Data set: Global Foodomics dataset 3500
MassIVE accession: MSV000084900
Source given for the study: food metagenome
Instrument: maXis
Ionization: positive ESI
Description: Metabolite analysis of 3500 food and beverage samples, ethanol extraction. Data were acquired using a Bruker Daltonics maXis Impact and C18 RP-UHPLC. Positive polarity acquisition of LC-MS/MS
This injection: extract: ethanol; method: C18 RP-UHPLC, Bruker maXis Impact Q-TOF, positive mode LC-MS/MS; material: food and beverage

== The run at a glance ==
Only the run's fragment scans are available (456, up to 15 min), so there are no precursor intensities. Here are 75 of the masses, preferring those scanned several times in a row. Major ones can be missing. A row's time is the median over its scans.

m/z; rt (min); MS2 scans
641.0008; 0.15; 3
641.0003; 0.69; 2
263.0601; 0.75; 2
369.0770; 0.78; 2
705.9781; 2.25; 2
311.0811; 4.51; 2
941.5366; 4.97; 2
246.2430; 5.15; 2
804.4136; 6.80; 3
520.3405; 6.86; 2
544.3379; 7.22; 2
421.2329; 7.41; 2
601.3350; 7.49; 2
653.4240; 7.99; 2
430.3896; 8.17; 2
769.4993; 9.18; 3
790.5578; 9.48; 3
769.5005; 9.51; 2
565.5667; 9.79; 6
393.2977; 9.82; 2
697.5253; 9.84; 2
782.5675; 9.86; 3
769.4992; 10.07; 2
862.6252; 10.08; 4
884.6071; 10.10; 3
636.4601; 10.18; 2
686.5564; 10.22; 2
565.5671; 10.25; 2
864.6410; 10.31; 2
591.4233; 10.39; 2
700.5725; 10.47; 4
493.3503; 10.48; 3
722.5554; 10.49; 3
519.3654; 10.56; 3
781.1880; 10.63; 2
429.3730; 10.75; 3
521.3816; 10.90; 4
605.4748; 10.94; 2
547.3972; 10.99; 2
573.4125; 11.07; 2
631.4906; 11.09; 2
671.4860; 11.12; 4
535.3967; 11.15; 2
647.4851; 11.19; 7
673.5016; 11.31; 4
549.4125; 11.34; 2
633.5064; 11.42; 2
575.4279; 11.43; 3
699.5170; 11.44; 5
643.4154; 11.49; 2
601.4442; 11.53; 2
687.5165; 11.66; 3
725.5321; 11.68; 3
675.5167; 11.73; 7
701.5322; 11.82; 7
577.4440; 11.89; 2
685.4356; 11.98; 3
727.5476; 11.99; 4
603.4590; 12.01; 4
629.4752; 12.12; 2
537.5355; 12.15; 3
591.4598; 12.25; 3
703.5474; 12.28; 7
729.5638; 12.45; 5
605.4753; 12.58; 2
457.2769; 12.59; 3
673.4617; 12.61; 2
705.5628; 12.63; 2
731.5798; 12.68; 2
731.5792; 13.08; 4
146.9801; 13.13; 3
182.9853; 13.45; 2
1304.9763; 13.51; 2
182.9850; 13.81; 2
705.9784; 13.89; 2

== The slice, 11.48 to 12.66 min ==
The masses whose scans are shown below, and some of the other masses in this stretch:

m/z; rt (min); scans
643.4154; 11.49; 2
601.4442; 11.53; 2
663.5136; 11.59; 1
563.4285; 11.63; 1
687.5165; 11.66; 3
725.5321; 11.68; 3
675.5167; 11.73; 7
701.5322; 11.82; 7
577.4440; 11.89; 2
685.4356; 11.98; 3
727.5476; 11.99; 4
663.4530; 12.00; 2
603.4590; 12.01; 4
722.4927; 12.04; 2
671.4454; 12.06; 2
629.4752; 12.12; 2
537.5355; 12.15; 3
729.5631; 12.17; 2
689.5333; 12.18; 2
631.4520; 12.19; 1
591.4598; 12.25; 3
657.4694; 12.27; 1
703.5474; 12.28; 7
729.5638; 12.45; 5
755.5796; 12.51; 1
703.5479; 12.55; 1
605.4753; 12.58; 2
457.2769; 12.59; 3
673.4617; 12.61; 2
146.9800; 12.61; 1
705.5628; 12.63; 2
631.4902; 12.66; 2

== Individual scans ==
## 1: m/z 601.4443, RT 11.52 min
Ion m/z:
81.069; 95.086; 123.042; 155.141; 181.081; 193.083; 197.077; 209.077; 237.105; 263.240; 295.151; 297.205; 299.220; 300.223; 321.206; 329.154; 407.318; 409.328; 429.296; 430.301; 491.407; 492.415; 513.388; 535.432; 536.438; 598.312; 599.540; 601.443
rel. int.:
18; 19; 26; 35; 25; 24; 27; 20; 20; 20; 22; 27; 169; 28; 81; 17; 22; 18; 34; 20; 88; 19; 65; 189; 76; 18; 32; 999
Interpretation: Best ion formula, uncertain: C35H62NaO6+.
Peak formulas, by exact mass: 601.443: precursor; 535.432: C31H60NaO5+; 491.407: C29H56NaO4+; 429.296: C25H42NaO4+; 409.328: C23H46NaO4+; 321.206: C19H29O4+; 299.220: C15H32NaO4+; 297.205: C17H29O4+; 295.151: C14H24NaO5+; 193.083: C9H14NaO3+; 123.042: C5H8NaO2+; 95.086: C7H11+; 81.069: C6H9+

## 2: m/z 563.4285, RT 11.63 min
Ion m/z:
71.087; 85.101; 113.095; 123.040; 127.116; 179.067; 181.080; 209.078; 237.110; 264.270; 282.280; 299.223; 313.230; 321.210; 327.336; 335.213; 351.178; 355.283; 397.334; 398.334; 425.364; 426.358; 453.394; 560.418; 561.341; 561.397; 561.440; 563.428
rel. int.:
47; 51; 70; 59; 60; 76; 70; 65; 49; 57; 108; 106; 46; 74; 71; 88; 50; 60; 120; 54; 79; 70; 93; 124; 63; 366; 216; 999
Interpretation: Best ion formula, uncertain: C32H60NaO6+.

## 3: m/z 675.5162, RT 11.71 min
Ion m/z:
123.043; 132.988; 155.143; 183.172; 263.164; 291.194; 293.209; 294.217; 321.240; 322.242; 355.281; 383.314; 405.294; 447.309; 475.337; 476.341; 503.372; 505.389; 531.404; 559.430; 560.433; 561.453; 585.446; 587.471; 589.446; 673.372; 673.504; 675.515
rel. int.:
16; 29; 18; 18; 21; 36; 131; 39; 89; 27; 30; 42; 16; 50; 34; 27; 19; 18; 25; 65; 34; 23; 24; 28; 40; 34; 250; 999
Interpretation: Best ion formula, uncertain: C39H72NaO7+. A better scan would help confirm this.

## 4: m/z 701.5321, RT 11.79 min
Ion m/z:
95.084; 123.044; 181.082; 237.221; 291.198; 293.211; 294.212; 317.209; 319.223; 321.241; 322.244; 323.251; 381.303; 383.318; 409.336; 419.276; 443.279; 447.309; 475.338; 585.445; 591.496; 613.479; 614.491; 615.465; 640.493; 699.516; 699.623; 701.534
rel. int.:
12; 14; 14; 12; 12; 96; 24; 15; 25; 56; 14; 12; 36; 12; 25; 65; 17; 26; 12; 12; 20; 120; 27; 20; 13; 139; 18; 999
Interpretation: Best ion formula, uncertain: C41H74NaO7+. A better scan would help confirm this.
Peak formulas, by exact mass: 701.534: precursor; 614.491: C39H66O5+•; 613.479: C37H66NaO5+; 591.496: C35H68NaO5+; 475.338: C27H48NaO5+; 419.276: C23H40NaO5+; 321.241: C18H34NaO3+; 319.223: C18H32NaO3+; 317.209: C18H30NaO3+; 293.211: C18H29O3+; 237.221: C16H29O+; 123.044: C7H7O2+

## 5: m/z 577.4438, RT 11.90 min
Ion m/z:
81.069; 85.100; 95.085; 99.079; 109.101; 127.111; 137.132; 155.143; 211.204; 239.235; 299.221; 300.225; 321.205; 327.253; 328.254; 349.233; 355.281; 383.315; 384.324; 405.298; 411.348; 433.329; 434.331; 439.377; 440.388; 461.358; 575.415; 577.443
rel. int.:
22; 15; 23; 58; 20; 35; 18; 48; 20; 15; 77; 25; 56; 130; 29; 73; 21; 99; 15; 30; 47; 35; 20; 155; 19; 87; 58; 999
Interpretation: Best ion formula, uncertain: C33H62NaO6+.
Peak formulas, by exact mass: 577.443: precursor; 433.329: C25H46NaO4+; 411.348: C25H47O4+; 405.298: C23H42NaO4+; 383.315: C23H43O4+; 327.253: C19H35O4+; 321.205: C17H30NaO4+; 299.221: C17H31O4+; 155.143: C10H19O+; 137.132: C10H17+; 127.111: C8H15O+; 109.101: C8H13+; 95.085: C7H11+; 85.100: C6H13+; 81.069: C6H9+

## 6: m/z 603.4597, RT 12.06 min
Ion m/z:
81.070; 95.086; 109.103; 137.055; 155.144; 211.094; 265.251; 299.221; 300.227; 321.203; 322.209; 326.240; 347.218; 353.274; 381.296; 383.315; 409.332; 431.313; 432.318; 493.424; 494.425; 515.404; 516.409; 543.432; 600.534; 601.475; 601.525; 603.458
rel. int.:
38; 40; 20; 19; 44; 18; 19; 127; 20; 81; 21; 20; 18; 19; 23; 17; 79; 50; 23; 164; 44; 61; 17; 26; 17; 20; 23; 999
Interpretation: Best ion formula, uncertain: C35H64NaO6+.
Peak formulas, by exact mass: 603.458: precursor; 431.313: C25H44NaO4+; 409.332: C25H45O4+; 347.218: C19H32NaO4+; 321.203: C17H30NaO4+; 299.221: C17H31O4+; 265.251: C16H34NaO+; 211.094: C9H16NaO4+; 155.144: C10H19O+; 95.086: C7H11+; 81.070: C6H9+

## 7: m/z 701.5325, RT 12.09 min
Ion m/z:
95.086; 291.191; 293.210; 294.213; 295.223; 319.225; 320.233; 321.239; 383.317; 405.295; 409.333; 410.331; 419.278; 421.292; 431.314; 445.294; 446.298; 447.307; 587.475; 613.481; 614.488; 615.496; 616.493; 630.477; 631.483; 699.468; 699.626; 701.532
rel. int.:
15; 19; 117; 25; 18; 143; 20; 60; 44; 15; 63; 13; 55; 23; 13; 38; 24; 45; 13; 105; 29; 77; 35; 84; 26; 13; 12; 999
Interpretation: Best ion formula, uncertain: C41H74NaO7+.
Peak formulas, by exact mass: 701.532: precursor; 615.496: C37H68NaO5+; 614.488: C37H67NaO5+•; 445.294: C25H42NaO5+; 421.292: C23H42NaO5+; 409.333: C25H45O4+; 383.317: C23H43O4+; 319.225: C18H32NaO3+; 293.210: C18H29O3+; 95.086: C7H11+

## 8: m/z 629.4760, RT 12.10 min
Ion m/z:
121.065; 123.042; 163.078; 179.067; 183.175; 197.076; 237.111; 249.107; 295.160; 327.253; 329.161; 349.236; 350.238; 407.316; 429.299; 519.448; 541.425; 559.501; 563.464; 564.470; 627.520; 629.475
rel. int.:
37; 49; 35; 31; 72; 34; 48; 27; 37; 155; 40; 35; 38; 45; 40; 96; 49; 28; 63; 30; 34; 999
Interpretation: Best ion formula, uncertain: C37H66NaO6+.
Peak formulas, by exact mass: 629.475: precursor; 563.464: C33H64NaO5+; 429.299: C25H42NaO4+; 407.316: C25H43O4+; 327.253: C19H35O4+; 237.111: C13H17O4+; 183.175: C12H23O+; 123.042: C5H8NaO2+; 121.065: C8H9O+

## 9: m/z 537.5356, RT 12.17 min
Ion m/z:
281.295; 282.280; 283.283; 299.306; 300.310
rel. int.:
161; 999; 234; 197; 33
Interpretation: [M+H]+ of C34H68N2O2; a weak lead is N-[2-(hexadecanoylamino)ethyl]hexadecanamide, CCCCCCCCCCCCCCCC(=O)NCCNC(=O)CCCCCCCCCCCCCCC or something close to it. Likely class: Fatty Acyls.
Peak formulas, by exact mass: 299.306: C18H39N2O+; 282.280: C18H36NO+; 281.295: C18H37N2+

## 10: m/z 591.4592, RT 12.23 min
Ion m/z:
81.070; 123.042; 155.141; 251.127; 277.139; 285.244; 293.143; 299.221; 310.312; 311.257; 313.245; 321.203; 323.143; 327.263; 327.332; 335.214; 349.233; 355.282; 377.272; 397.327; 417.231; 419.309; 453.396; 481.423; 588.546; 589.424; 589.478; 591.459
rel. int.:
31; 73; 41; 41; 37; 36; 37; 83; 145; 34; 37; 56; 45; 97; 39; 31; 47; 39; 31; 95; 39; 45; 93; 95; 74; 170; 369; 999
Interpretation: Best ion formula, uncertain: C34H64NaO6+.

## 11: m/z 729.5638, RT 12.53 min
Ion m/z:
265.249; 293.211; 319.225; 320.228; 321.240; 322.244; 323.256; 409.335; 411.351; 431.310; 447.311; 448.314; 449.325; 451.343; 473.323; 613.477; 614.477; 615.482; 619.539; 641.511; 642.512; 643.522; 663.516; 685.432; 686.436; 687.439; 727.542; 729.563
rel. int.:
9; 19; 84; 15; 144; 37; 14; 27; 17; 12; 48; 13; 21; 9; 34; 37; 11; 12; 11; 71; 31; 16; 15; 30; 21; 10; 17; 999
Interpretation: Best ion formula, uncertain: C43H78NaO7+.
Peak formulas, by exact mass: 729.563: precursor; 663.516: C38H72NaO7+; 641.511: C39H70NaO5+; 473.323: C27H46NaO5+; 451.343: C27H47O5+; 447.311: C27H43O5+; 323.256: C18H36NaO3+; 321.240: C18H34NaO3+; 319.225: C18H32NaO3+; 293.211: C18H29O3+

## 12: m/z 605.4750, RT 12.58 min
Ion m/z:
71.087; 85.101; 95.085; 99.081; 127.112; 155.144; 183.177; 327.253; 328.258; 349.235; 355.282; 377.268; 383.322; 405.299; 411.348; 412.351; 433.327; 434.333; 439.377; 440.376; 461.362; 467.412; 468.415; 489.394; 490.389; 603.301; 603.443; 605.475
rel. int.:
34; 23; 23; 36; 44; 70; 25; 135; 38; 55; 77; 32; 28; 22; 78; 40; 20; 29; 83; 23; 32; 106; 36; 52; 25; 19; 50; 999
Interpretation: Composition C35H66NaO6+; not identified further. A better scan would help confirm this.

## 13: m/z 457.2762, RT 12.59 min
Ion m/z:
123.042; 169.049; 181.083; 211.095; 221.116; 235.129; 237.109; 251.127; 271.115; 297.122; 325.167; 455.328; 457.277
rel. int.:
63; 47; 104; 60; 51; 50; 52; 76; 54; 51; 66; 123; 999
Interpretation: Best ion formula, uncertain: C22H42NaO8+. A better scan would help confirm this.
Peak formulas, by exact mass: 457.277: precursor; 271.115: C11H20NaO6+; 251.127: C14H19O4+; 237.109: C11H18NaO4+; 221.116: C13H17O3+; 181.083: C8H14NaO3+; 123.042: C5H8NaO2+

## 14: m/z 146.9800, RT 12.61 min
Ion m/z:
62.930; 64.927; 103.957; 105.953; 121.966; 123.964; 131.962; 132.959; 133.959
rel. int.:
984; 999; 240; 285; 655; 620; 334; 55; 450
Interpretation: Likely inorganic or metal-containing ion.

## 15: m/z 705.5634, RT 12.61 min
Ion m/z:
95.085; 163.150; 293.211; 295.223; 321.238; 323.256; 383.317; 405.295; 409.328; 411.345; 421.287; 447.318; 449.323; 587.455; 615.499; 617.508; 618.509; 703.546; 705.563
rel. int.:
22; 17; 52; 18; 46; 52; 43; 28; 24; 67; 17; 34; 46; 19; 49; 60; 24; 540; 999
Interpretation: Best ion formula, uncertain: C41H78NaO7+. A better scan would help confirm this.

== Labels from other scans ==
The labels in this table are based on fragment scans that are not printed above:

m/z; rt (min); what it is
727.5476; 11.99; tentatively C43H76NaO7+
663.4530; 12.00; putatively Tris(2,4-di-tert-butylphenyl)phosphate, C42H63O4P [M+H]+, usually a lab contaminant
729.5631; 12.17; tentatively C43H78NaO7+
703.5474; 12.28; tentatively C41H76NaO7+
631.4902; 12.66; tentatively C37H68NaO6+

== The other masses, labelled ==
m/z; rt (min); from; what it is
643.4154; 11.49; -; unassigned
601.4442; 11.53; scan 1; tentatively C35H62NaO6+
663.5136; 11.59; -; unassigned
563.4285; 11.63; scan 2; tentatively C32H60NaO6+
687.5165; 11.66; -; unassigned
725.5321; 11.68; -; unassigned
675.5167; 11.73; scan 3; tentatively C39H72NaO7+
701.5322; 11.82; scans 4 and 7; tentatively C41H74NaO7+
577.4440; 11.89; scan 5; tentatively C33H62NaO6+
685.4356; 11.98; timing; probably [M+Na]+ of the molecule that gives 663.4530 (putatively Tris(2,4-di-tert-butylphenyl)phosphate), usually a lab contaminant
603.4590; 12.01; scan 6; tentatively C35H64NaO6+
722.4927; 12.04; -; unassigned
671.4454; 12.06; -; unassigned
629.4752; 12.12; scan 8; tentatively C37H66NaO6+
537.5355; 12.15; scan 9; tentatively N-[2-(hexadecanoylamino)ethyl]hexadecanamide or an isomer, C34H68N2O2 [M+H]+, usually a lab contaminant
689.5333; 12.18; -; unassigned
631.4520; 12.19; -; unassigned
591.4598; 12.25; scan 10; tentatively C34H64NaO6+
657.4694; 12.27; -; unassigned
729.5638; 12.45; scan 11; tentatively C43H78NaO7+
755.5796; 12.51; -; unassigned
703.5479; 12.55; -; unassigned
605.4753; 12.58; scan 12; probably C35H66NaO6+
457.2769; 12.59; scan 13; tentatively C22H42NaO8+
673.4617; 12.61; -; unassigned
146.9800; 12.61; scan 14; probably an inorganic or metal-containing ion
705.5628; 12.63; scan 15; tentatively C41H78NaO7+

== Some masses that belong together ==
- At 12.00 min, 2 masses probably come from one molecule, putatively Tris(2,4-di-tert-butylphenyl)phosphate (C42H63O4P), usually a lab contaminant: 663.4530 [M+H]+ and 685.4356 [M+Na]+.